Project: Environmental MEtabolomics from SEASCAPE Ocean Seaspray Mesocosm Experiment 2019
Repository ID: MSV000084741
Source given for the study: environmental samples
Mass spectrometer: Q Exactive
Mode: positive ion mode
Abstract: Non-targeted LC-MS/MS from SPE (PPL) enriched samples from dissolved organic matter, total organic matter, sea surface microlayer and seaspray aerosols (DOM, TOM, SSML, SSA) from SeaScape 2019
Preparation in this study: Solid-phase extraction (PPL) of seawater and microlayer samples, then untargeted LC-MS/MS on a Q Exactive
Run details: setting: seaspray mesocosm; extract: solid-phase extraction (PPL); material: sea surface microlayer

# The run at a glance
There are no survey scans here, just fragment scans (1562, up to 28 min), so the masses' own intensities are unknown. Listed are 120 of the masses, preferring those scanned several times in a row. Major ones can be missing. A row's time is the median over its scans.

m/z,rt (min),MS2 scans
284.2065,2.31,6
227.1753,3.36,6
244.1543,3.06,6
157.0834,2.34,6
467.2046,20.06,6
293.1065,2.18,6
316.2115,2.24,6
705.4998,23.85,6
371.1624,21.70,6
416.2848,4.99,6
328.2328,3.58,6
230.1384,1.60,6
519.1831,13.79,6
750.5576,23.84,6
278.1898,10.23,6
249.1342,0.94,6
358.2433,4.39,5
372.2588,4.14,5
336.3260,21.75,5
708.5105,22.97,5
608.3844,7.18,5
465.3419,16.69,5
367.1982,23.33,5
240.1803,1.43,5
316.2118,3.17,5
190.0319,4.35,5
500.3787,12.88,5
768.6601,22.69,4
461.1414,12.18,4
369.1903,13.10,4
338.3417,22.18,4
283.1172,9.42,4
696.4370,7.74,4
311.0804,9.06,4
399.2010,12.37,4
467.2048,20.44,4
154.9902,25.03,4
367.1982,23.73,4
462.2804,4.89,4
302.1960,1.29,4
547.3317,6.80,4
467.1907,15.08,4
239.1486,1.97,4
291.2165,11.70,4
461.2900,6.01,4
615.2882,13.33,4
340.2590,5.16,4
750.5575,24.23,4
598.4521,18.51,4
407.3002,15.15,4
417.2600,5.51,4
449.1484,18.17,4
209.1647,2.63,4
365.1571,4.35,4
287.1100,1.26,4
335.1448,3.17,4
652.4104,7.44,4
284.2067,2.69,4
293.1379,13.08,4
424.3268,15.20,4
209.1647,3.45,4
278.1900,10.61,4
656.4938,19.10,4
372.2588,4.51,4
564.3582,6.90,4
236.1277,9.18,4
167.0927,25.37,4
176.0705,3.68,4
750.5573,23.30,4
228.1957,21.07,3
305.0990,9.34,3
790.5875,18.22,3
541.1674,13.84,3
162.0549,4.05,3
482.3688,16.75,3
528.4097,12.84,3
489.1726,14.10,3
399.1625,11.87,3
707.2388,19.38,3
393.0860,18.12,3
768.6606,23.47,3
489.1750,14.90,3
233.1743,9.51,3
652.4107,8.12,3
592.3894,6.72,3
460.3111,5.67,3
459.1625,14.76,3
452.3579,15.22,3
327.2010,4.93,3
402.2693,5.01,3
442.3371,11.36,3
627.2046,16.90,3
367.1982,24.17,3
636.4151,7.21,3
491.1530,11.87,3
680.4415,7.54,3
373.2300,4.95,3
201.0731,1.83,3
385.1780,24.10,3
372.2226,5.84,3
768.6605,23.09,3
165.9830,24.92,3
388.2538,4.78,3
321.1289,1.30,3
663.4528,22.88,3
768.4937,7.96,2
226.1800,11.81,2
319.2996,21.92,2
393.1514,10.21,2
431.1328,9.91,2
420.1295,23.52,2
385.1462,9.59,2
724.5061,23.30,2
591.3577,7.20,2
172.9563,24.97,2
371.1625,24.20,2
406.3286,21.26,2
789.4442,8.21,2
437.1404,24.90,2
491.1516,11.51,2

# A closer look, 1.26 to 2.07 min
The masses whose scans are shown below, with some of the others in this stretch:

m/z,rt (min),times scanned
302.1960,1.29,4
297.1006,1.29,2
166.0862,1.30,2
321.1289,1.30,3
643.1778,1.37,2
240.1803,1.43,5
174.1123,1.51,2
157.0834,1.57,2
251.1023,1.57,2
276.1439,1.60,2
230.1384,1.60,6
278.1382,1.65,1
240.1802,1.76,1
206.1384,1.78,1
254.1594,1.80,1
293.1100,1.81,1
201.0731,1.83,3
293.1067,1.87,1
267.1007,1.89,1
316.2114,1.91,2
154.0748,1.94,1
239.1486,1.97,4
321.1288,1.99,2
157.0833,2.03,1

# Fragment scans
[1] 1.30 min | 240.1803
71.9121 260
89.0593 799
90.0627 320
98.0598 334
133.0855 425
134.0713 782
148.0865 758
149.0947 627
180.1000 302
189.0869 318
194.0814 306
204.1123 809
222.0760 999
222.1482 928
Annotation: Ion formula probably C10H26NO5+. This scan alone may not settle the call.

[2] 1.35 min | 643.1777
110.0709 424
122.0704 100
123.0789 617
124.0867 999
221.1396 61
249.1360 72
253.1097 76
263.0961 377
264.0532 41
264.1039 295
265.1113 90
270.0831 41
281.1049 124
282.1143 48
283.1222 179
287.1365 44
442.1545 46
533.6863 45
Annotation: Low-mass fragments fit 124.0867 C6H10N3+, 110.0709 C5H8N3+. No confident formula. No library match.

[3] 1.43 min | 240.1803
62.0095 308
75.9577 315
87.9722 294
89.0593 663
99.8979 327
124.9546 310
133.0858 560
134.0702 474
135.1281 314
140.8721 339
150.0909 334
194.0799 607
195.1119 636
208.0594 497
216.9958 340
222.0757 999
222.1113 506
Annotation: Ion formula probably C10H26NO5+. This scan alone may not settle the call.

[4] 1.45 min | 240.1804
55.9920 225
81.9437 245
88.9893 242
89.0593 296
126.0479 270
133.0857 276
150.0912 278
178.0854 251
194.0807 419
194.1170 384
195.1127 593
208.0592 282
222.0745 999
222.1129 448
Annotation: Ion formula probably C10H26NO5+. This scan alone may not settle the call.

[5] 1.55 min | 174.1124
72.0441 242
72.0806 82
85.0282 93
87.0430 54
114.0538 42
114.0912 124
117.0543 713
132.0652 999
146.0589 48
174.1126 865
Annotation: Precursor loses C3H6 to 132.0652, C2H4O2 to 114.0912. Fragments: 132.0652 C5H10NO3+, 117.0543 C5H9O3+. C8H16NO3+; most likely C8H15NO3 as [M+H]+. No structure assigned. Confidence 0.73.
Ranked candidates for C8H15NO3 [M+H]+:
- methyl 2-propan-2-yl-1,2-oxazolidine-5-carboxylate, COC(=O)C1CCN(C(C)C)O1: 0.17
- other: 0.83

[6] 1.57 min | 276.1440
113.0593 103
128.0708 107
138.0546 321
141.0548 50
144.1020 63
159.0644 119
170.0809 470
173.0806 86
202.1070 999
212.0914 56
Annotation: Assigned product ions: 202.1070 C9H16NO4+, 170.0809 C8H12NO3+, 159.0644 C7H11O4+, 138.0546 C7H8NO2+. C12H22NO6+; most likely C12H21NO6 as [M+H]+. No structure assigned. Confidence 0.77.
Ranked candidates for C12H21NO6 [M+H]+:
- methyl 3-[bis(3-methoxy-3-oxopropyl)amino]propanoate, COC(=O)CCN(CCC(=O)OC)CCC(=O)OC: 0.18
- other: 0.82

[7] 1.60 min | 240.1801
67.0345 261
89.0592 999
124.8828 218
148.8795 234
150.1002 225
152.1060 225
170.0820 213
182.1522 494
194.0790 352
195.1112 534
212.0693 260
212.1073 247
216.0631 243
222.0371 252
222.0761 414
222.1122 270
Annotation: Ion formula C10H26NO5+; adduct and structure open. This scan alone may not settle the call.

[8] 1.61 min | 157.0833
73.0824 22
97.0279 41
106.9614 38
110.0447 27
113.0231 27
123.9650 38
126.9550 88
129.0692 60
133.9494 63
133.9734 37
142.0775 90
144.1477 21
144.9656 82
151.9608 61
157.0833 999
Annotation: Low-mass fragments fit 97.0279 C5H5O2+. No confident formula. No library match.

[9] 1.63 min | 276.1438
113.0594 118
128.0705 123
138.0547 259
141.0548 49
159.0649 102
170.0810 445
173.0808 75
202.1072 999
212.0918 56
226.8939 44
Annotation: Assigned ions: 202.1072 C9H16NO4+, 170.0810 C8H12NO3+. C12H22NO6+; most likely C12H21NO6 as [M+H]+. No structure assigned. Confidence 0.77.
Ranked candidates for C12H21NO6 [M+H]+:
- methyl 3-[bis(3-methoxy-3-oxopropyl)amino]propanoate, COC(=O)CCN(CCC(=O)OC)CCC(=O)OC: 0.18
- other: 0.82

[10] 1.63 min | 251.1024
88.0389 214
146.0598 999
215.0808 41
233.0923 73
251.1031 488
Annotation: Fragments: 233.0923 C12H13N2O3+, 215.0808 C12H11N2O2+, 146.0598 C9H8NO+, 88.0389 C3H6NO2+. C12H15N2O4+; most likely C12H14N2O4 as [M+H]+. No structure assigned. Confidence 0.78.
Ranked candidates for C12H14N2O4 [M+H]+:
- COC(=O)C(N)CC1(O)C(=O)Nc2ccccc21 (in silico): 0.10
- other: 0.90

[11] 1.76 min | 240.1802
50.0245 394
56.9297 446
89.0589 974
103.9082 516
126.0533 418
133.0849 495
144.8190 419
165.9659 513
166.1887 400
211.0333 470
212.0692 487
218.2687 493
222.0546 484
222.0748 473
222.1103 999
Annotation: Ion formula C10H26NO5+; adduct and structure open. This scan alone may not settle the call.

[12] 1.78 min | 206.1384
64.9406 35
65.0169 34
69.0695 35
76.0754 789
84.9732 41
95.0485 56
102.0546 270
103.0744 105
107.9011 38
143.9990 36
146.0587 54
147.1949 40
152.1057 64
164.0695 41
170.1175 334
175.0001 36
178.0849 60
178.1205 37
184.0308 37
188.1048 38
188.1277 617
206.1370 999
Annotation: Precursor loses H2O to 188.1277, 2 H2O to 170.1175. Assigned product ions: 188.1277 C9H18NO3+, 170.1175 C9H16NO2+, 152.1057 C9H14NO+, 103.0744 C5H11O2+, 102.0546 C4H8NO2+, 76.0754 C3H10NO+. [M+H]+ of C9H19NO4, probably Dexpanthenol, CC(C)(CO)C(O)C(=O)NCCCO. Confidence 0.82. Class: Fatty Acyls.
Ranked candidates for C9H19NO4 [M+H]+:
- Dexpanthenol, CC(C)(CO)C(O)C(=O)NCCCO: 0.82
- other: 0.18

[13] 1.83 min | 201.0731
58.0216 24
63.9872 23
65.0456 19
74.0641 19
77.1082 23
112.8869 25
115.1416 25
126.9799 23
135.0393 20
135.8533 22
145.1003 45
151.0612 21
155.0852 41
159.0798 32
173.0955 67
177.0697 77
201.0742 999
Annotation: Low-mass fragments fit 155.0852 C12H11+, 151.0612 C6H7N4O+. No confident formula. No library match.

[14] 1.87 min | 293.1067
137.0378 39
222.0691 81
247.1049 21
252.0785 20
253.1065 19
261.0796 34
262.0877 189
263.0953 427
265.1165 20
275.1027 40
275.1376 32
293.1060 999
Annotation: Precursor loses CH2O to 263.0953. Tentative formulas, best first: C13H17N4O2S+, score 0.42. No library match.

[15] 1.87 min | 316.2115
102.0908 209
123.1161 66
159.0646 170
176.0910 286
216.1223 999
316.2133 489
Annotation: Peaks explained: 216.1223 C10H18NO4+, 176.0910 C7H14NO4+. [M+H]+ of C16H29NO5; best candidate, uncertain: COC(=O)CCC(=O)OCCN1C(C)(C)CC(O)CC1(C)C. Confidence 0.63.
Ranked candidates for C16H29NO5 [M+H]+:
- COC(=O)CCC(=O)OCCN1C(C)(C)CC(O)CC1(C)C: 0.63
- C=C(CC(=O)OC)OOCCN1C(C)(C)CC(O)CC1(C)C: 0.06
- COC(=O)CCC(=O)OCCN1C(C)(C)CCC(O)C1(C)C: 0.03
- other: 0.28

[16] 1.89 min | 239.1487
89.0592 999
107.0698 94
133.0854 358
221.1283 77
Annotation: Fragments: 133.0854 C6H13O3+, 89.0592 C4H9O2+. [M+H]+ of C10H22O6, probably pentaethylene glycol, OCCOCCOCCOCCOCCO. Confidence 0.87. Class: Organooxygen compounds.
Ranked candidates for C10H22O6 [M+H]+:
- pentaethylene glycol, OCCOCCOCCOCCOCCO: 0.87
- other: 0.13

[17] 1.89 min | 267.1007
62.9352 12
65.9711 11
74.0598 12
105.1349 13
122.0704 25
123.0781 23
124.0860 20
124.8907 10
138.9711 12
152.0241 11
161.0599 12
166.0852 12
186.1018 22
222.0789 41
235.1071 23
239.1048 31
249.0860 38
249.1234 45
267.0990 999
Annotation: Precursor loses CO to 239.1048, CH3NO to 222.0789. Low-mass fragments fit 122.0704 C6H8N3+, 74.0598 C3H8NO+. No confident formula. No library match.

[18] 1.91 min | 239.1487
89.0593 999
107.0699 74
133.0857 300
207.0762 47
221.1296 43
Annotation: Fragments: 133.0857 C6H13O3+, 107.0699 C4H11O3+, 89.0593 C4H9O2+. [M+H]+ of C10H22O6, probably pentaethylene glycol, OCCOCCOCCOCCOCCO. Confidence 0.83. Class: Organooxygen compounds.
Ranked candidates for C10H22O6 [M+H]+:
- pentaethylene glycol, OCCOCCOCCOCCOCCO: 0.83
- other: 0.17

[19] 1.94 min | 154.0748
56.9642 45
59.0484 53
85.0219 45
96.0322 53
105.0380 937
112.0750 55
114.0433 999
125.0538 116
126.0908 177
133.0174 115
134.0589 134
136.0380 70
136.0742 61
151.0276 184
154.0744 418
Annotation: Low-mass fragments fit 112.0750 C6H10NO+. No confident formula. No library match.

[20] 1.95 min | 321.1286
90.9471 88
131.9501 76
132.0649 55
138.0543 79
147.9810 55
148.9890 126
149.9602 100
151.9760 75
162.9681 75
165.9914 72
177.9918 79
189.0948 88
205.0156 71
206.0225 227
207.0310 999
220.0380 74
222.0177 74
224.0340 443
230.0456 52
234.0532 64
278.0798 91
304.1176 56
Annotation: Ion formula C12H21N2O8+; adduct and structure open. This scan alone may not settle the call. Some main peaks are unassigned, so the spectrum may be mixed.

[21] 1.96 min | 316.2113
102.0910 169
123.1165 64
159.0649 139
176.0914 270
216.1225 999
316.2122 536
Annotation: Fragments: 216.1225 C10H18NO4+, 176.0914 C7H14NO4+, 159.0649 C7H11O4+, 102.0910 C5H12NO+. [M+H]+ of C16H29NO5; best candidate, uncertain: COC(=O)CCC(=O)OCCN1C(C)(C)CC(O)CC1(C)C. Confidence 0.64.
Ranked candidates for C16H29NO5 [M+H]+:
- COC(=O)CCC(=O)OCCN1C(C)(C)CC(O)CC1(C)C: 0.64
- C=C(CC(=O)OC)OOCCN1C(C)(C)CC(O)CC1(C)C: 0.06
- COC(=O)CCC(=O)OCCN1C(C)(C)CCC(O)C1(C)C: 0.03
- other: 0.27

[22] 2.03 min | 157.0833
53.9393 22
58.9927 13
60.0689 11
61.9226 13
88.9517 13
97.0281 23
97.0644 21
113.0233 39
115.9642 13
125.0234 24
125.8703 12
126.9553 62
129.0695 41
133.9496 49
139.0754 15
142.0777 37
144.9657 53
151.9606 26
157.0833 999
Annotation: Low-mass fragments fit 97.0281 C5H5O2+. No confident formula. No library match.

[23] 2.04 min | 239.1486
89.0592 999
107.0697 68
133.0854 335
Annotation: [M+H]+ of C10H22O6, probably pentaethylene glycol, OCCOCCOCCOCCOCCO. Confidence 0.89.
Ranked candidates for C10H22O6 [M+H]+:
- pentaethylene glycol, OCCOCCOCCOCCOCCO: 0.89
- other: 0.11

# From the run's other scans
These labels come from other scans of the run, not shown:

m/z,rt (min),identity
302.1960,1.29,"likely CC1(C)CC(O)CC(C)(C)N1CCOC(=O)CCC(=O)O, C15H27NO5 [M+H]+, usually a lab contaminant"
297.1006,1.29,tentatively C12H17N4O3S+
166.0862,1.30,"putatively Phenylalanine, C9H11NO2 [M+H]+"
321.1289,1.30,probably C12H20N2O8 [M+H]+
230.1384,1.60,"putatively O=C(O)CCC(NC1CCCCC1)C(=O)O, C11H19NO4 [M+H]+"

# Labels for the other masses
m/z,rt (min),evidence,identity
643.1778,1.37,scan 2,unassigned
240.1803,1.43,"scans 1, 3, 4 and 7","tentatively C10H26NO5+, in a PEG-type series, so probably a contaminant"
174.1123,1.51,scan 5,probably C8H15NO3 [M+H]+
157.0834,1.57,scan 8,unassigned
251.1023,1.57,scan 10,probably C12H14N2O4 [M+H]+
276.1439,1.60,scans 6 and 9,probably C12H21NO6 [M+H]+
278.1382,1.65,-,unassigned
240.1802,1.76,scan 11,"probably C10H26NO5+, in a PEG-type series, so probably a contaminant"
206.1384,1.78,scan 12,"likely Dexpanthenol, C9H19NO4 [M+H]+"
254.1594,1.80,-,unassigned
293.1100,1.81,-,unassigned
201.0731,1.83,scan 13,unassigned
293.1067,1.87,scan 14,unassigned
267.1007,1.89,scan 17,unassigned
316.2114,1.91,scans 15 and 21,"tentatively COC(=O)CCC(=O)OCCN1C(C)(C)CC(O)CC1(C)C, C16H29NO5 [M+H]+, usually a lab contaminant"
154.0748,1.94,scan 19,unassigned
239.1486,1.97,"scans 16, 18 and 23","likely pentaethylene glycol, C10H22O6 [M+H]+, usually a lab contaminant"
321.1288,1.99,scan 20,probably C12H21N2O8+ (the spectrum may be mixed)
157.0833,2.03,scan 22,unassigned